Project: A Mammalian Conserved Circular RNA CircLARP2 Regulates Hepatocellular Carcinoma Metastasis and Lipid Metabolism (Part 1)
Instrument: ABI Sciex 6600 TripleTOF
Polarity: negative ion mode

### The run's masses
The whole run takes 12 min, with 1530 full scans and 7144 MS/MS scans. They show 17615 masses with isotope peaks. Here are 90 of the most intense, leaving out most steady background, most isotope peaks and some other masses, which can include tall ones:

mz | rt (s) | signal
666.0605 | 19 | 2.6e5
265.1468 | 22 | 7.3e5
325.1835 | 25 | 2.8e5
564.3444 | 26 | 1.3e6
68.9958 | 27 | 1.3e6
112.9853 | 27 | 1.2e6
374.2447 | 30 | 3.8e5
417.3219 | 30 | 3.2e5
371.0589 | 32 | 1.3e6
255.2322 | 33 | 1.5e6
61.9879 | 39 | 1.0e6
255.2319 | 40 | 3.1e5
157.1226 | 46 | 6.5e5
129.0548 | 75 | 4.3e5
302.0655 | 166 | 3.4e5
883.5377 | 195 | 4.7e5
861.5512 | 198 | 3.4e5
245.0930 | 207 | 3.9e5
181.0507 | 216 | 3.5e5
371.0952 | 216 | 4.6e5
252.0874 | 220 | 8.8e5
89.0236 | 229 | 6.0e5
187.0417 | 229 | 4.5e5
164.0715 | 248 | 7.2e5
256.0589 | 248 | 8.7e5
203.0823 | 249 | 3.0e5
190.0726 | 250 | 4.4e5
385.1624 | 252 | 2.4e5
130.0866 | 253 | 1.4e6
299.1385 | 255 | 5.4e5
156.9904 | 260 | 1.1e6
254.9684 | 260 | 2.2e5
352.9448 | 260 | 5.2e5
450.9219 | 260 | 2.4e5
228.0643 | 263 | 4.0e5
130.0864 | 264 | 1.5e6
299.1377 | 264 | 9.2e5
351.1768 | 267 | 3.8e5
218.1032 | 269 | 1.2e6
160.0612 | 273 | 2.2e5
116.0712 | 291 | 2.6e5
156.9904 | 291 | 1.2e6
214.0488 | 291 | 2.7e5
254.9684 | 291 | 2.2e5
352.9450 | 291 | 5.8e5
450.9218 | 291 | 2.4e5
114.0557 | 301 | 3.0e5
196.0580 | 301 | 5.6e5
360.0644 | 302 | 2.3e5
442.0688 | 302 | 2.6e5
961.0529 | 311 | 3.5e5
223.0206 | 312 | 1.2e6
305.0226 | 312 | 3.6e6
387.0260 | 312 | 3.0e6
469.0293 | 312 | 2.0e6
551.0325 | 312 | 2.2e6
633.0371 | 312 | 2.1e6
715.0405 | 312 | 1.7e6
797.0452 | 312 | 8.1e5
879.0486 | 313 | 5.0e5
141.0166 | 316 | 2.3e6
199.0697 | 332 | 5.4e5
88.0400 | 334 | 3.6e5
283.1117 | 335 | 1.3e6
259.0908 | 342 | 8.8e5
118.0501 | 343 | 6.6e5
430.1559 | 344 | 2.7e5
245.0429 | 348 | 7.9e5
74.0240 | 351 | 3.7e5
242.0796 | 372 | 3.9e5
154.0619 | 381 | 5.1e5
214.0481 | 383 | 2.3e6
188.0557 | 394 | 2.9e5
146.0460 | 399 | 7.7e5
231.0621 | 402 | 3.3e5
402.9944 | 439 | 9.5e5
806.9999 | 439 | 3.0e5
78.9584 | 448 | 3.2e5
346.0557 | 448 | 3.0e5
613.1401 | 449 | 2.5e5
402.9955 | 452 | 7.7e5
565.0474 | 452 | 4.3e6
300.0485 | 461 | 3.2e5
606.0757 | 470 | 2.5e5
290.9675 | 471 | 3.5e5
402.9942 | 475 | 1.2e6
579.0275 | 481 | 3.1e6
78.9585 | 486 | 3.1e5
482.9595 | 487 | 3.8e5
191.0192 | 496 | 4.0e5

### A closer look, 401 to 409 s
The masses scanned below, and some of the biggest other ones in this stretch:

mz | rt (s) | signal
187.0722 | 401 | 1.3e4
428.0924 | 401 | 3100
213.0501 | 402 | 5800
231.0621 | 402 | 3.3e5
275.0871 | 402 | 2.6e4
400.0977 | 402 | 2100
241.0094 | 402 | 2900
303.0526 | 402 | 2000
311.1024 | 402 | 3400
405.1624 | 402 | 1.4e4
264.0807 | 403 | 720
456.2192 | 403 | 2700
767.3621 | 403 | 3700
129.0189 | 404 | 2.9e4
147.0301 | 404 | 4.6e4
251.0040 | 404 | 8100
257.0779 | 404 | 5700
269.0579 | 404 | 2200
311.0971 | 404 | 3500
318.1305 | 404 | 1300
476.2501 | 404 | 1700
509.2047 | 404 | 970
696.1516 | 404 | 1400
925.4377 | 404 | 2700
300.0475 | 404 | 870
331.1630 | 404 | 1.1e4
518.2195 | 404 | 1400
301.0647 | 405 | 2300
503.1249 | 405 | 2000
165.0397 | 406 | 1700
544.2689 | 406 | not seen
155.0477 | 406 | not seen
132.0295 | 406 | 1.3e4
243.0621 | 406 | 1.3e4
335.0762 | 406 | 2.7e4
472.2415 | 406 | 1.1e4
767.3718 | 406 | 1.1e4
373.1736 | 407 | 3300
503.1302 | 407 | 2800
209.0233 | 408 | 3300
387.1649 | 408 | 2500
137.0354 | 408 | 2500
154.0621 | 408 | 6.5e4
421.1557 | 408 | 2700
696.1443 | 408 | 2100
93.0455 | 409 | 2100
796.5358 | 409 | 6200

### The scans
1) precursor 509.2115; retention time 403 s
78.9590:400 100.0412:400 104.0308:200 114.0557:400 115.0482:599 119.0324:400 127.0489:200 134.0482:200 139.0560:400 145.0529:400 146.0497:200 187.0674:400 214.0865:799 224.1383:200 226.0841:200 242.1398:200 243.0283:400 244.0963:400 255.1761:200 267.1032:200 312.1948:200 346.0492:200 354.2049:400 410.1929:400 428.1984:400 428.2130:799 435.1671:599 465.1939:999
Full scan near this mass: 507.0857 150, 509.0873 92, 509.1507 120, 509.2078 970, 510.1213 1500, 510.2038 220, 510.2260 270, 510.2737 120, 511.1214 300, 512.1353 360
Small ions: 114.0557 C5H8NO2-, 100.0412 C4H6NO2-.

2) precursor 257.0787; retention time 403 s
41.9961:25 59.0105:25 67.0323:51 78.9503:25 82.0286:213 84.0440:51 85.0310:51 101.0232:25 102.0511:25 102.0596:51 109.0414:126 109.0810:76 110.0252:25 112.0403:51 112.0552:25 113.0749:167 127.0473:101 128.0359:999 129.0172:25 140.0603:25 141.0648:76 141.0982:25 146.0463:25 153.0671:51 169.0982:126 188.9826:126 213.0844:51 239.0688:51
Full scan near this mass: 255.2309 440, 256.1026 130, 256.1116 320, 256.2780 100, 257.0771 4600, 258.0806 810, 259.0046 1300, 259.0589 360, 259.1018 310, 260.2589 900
Best ion formula, uncertain: C10H13N2O6-. A better scan would help confirm this.
Annotated peaks: 82.0286 = C4H4NO- | 109.0414 = C5H5N2O- | 112.0403 = C5H6NO2- | 128.0359 = C5H6NO3- | 153.0671 = C7H9N2O2- | 169.0982 = C8H13N2O2- (C2O4 lost) | 239.0688 = C10H11N2O5- (H2O lost)

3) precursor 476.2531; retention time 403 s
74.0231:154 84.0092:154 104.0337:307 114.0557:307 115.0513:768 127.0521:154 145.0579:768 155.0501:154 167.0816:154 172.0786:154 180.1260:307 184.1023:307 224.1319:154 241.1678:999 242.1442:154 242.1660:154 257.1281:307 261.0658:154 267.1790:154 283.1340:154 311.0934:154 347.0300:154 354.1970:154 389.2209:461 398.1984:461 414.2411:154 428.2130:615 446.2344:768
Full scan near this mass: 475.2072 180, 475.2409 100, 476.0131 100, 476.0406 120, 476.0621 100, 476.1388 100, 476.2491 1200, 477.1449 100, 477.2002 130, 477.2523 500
Small ions: 114.0557 C5H8NO2-, 84.0092 C3H2NO2-.

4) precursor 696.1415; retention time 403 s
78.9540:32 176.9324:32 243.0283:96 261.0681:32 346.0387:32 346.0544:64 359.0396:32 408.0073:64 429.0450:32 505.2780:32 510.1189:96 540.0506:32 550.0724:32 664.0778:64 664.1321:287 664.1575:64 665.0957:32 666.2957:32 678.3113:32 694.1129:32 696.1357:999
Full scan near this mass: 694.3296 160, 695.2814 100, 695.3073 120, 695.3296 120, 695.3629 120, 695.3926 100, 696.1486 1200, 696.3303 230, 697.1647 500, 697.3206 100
Ranked ion formulas (unconfirmed): C29H30NO19- 0.59. Top candidate: [M-H]- of C29H31NO19. If C29H30NO19-: peaks explained: 665.0957 C28H25O19-, 550.0724 C19H20NO18-, 540.0506 C17H18NO19-, 429.0450 C20H13O11-, 408.0073 C12H10NO15-, 359.0396 C17H11O9-, 243.0283 C13H7O5-. Losses from the precursor: CH5N to 665.0957.

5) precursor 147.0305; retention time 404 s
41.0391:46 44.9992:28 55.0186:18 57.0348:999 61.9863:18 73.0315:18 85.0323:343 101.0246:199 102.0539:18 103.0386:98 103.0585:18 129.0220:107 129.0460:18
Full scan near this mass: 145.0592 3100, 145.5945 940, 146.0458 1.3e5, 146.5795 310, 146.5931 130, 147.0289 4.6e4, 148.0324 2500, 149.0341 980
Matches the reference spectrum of 2-Hydroxyglutaric acid. Formula C5H8O5, ion [M-H]-, structure O=C(O)CCC(O)C(=O)O. Belongs to Hydroxy acids and derivatives.
Annotated peaks: 41.0391 = C3H5- | 44.9992 = CHO2- | 55.0186 = C3H3O- (C2H4O4 lost) | 57.0348 = C3H5O- (C2H2O4 lost) | 101.0246 = C4H5O3- (CH2O2 lost)

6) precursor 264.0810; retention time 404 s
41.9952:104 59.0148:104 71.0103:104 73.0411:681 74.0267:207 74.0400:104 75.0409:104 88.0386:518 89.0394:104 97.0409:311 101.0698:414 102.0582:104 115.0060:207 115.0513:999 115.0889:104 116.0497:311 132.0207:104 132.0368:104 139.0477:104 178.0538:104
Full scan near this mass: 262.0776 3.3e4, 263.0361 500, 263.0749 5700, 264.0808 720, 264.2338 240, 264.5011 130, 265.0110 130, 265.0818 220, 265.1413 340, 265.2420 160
Small ions: 97.0409 C4H5N2O-, 73.0411 C2H5N2O-, 59.0148 C2H3O2-. The spectrum may be mixed.

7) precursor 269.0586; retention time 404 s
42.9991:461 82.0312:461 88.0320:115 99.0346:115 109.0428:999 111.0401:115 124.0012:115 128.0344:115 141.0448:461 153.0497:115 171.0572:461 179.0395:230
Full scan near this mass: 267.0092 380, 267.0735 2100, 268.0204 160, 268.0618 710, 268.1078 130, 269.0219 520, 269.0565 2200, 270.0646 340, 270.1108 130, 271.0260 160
Ranked ion formulas (unconfirmed): C9H12F3N2O2S- 0.12.

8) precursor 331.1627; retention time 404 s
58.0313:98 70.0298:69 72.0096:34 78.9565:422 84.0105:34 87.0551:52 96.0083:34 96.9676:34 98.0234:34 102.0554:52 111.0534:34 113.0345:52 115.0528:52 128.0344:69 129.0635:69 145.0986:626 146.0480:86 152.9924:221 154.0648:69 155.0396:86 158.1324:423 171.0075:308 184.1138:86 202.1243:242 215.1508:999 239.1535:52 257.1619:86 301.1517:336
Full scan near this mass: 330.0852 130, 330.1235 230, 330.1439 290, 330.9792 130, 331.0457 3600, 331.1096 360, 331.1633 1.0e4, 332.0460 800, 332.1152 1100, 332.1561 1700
Ion C13H23N4O6-, likely [M-H]- of C13H24N4O6; structure open. Likely class: Polypeptides.
Ranked candidates for C13H24N4O6 [M-H]-: CC(=O)NCC(=O)NC(CO)C(=O)NC(CCCCN)C(=O)O (in silico): 0.05 | CC(=O)NC(CO)C(=O)NCC(=O)NC(CCCCN)C(=O)O (in silico): 0.05 | something else: 0.90
Annotated peaks: 70.0298 = C3H4NO- | 87.0551 = C3H7N2O- | 102.0554 = C4H8NO2- | 113.0345 = C4H5N2O2- | 128.0344 = C5H6NO3- | 145.0986 = C6H13N2O2- | 154.0648 = C11H8N- | 215.1508 = C9H19N4O2- | 257.1619 = C11H21N4O3- (C2H2O3 lost) | 301.1517 = C12H21N4O5- (CH2O lost)

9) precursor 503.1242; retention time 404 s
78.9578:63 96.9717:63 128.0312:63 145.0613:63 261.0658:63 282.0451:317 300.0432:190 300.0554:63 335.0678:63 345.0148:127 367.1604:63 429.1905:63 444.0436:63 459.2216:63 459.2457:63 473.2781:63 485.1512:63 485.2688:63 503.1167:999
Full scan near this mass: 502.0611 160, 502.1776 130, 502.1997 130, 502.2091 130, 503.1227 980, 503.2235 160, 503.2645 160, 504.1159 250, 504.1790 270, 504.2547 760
Losses from the precursor: C8H13NO5 to 300.0432. Small ions: 145.0613 C5H9N2O3-.

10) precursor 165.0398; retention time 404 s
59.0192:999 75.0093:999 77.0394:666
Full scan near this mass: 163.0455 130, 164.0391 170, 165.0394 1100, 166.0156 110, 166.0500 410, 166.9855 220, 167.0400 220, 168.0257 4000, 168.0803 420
Best ion formula, uncertain: C5H9O6-. Some main peaks are unassigned, so the spectrum may be mixed.

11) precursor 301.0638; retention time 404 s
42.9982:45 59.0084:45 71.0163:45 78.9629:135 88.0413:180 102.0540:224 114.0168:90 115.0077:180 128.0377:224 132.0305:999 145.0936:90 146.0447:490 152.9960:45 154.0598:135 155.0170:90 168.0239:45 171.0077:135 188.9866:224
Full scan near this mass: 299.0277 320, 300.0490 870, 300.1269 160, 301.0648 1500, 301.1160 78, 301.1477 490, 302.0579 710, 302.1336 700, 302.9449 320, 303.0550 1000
Ion C9H12F3N2O6-, likely [M+CF3COO]- of C7H12N2O4; structure open. Another ion of the same compound would help confirm this.
Annotated peaks: 42.9982 = C2F- | 88.0413 = C3H6NO2- | 132.0305 = C4H6NO4- | 146.0447 = C5H8NO4- | 155.0170 = C4H5F2O4-

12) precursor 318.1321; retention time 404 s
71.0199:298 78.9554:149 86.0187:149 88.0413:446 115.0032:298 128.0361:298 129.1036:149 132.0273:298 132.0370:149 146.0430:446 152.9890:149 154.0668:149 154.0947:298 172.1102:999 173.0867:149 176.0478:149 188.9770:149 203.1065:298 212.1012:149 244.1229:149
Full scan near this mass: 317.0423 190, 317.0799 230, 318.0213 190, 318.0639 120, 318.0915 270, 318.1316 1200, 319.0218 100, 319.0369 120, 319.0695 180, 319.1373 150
Small ions: 115.0032 C4H3O4-, 88.0413 C3H6NO2-.

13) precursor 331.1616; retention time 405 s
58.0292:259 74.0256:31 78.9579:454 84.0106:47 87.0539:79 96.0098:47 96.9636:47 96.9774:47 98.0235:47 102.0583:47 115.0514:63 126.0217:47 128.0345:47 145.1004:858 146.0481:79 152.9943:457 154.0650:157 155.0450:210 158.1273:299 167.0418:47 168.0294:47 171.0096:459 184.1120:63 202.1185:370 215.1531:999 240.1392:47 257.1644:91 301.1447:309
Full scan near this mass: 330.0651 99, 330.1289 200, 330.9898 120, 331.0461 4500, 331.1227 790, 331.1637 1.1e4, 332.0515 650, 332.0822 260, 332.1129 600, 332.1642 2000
Ion C13H23N4O6-, likely [M-H]- of C13H24N4O6; structure open. Likely class: Polypeptides.
Ranked candidates for C13H24N4O6 [M-H]-: CC(=O)NCC(=O)NC(CO)C(=O)NC(CCCCN)C(=O)O (in silico): 0.05 | CC(=O)NC(CO)C(=O)NCC(=O)NC(CCCCN)C(=O)O (in silico): 0.05 | something else: 0.90
Annotated peaks: 58.0292 = C2H4NO- | 96.0098 = C4H2NO2- | 115.0514 = C4H7N2O2- | 128.0345 = C5H6NO3- | 154.0650 = C11H8N- | 155.0450 = C6H7N2O3- | 168.0294 = C7H6NO4- | 202.1185 = C8H16N3O3-

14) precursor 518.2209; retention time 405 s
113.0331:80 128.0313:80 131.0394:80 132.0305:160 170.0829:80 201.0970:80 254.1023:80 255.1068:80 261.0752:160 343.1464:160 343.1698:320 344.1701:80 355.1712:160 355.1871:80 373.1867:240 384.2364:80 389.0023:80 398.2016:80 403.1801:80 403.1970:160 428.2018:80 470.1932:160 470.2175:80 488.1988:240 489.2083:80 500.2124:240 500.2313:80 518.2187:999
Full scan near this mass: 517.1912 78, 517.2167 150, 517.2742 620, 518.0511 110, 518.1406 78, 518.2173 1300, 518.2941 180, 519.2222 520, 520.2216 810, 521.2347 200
Losses from the precursor: H2O to 500.2124, CH4S to 470.2175.

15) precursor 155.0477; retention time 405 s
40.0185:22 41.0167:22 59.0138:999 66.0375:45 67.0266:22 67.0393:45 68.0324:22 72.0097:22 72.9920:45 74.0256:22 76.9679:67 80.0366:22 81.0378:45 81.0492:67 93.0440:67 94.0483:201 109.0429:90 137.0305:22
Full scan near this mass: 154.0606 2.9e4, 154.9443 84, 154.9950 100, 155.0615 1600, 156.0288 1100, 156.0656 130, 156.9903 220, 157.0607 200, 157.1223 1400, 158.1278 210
Best ion formula, uncertain: C6H7N2O3-. Another ion of the same compound would help confirm this.
Annotated peaks: 59.0138 = C2H3O2- (C4H4N2O lost) | 72.9920 = C2HO3- (C4H6N2 lost)

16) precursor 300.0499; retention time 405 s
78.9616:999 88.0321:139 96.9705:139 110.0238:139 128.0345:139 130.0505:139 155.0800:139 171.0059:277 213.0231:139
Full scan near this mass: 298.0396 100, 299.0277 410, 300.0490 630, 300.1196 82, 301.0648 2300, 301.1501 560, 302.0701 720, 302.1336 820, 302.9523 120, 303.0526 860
Best ion formula, uncertain: C8H15NO9P-. Some main peaks are unassigned, so the spectrum may be mixed.

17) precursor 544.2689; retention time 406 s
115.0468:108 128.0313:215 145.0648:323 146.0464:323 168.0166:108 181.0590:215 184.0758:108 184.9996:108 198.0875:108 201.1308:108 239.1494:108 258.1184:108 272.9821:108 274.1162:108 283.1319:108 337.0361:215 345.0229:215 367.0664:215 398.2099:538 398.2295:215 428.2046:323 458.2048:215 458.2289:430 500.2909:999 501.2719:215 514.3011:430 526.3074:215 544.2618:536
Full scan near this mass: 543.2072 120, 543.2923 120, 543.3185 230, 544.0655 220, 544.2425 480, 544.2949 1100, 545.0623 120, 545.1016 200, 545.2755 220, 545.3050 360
Losses from the precursor: C6H10O4 to 398.2099.

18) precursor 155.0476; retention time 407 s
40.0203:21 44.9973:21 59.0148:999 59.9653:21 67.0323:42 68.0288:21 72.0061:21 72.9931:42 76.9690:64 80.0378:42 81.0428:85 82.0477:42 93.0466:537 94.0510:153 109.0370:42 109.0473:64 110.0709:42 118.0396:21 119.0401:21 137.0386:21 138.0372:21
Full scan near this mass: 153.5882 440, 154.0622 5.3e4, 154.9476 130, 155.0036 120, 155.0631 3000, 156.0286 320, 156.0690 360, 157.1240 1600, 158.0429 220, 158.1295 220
Ranked ion formulas (unconfirmed): C4H12O4P- 0.85. Small ions: 59.0148 C2H3O2-.

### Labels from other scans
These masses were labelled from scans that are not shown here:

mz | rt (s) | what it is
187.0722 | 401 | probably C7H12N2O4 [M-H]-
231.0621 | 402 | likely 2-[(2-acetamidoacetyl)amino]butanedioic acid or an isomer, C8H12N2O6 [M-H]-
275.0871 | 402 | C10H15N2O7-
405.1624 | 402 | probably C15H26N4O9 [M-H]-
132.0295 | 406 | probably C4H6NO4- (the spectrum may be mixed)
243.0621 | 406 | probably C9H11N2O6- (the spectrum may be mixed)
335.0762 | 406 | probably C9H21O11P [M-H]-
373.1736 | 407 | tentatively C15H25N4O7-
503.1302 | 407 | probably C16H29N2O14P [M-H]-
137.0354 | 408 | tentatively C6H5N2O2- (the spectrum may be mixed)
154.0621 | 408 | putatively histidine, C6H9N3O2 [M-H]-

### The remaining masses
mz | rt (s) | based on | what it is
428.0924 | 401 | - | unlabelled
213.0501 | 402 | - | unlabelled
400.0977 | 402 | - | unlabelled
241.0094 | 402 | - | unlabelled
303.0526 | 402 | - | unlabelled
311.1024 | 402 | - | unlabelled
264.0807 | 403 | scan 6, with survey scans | probably an isotope peak of 261.0721
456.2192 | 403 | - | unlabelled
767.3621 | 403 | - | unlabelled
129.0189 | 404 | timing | probably [M-H-H2O]- of the molecule that gives 147.0301 (putatively 2-Hydroxyglutaric acid)
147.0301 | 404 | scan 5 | putatively 2-Hydroxyglutaric acid, C5H8O5 [M-H]-
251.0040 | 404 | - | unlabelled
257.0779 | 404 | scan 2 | tentatively C10H13N2O6-
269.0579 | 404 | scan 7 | unlabelled
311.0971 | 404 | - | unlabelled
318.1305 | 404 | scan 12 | unlabelled
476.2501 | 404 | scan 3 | unlabelled
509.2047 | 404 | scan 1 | unlabelled
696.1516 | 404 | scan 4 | unlabelled
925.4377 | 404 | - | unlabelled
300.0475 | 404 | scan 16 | tentatively C8H15NO9P- (the spectrum may be mixed)
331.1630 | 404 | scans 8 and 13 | probably C13H24N4O6 [M-H]-
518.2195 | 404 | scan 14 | unlabelled
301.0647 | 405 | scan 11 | probably C7H12N2O4 [M+CF3COO]-
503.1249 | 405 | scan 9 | unlabelled
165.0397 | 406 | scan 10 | tentatively C5H9O6- (the spectrum may be mixed)
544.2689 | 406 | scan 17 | unlabelled
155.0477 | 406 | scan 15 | tentatively C6H7N2O3- (not in the survey scan, so doubtful)
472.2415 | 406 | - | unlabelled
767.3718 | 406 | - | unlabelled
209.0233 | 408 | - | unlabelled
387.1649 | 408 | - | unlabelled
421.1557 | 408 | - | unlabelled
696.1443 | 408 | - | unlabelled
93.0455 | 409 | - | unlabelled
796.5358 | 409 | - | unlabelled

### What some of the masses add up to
- At 404 s, 2 masses probably come from one molecule, putatively 2-Hydroxyglutaric acid (C5H8O5): 147.0301 [M-H]- and 129.0189 [M-H-H2O]-.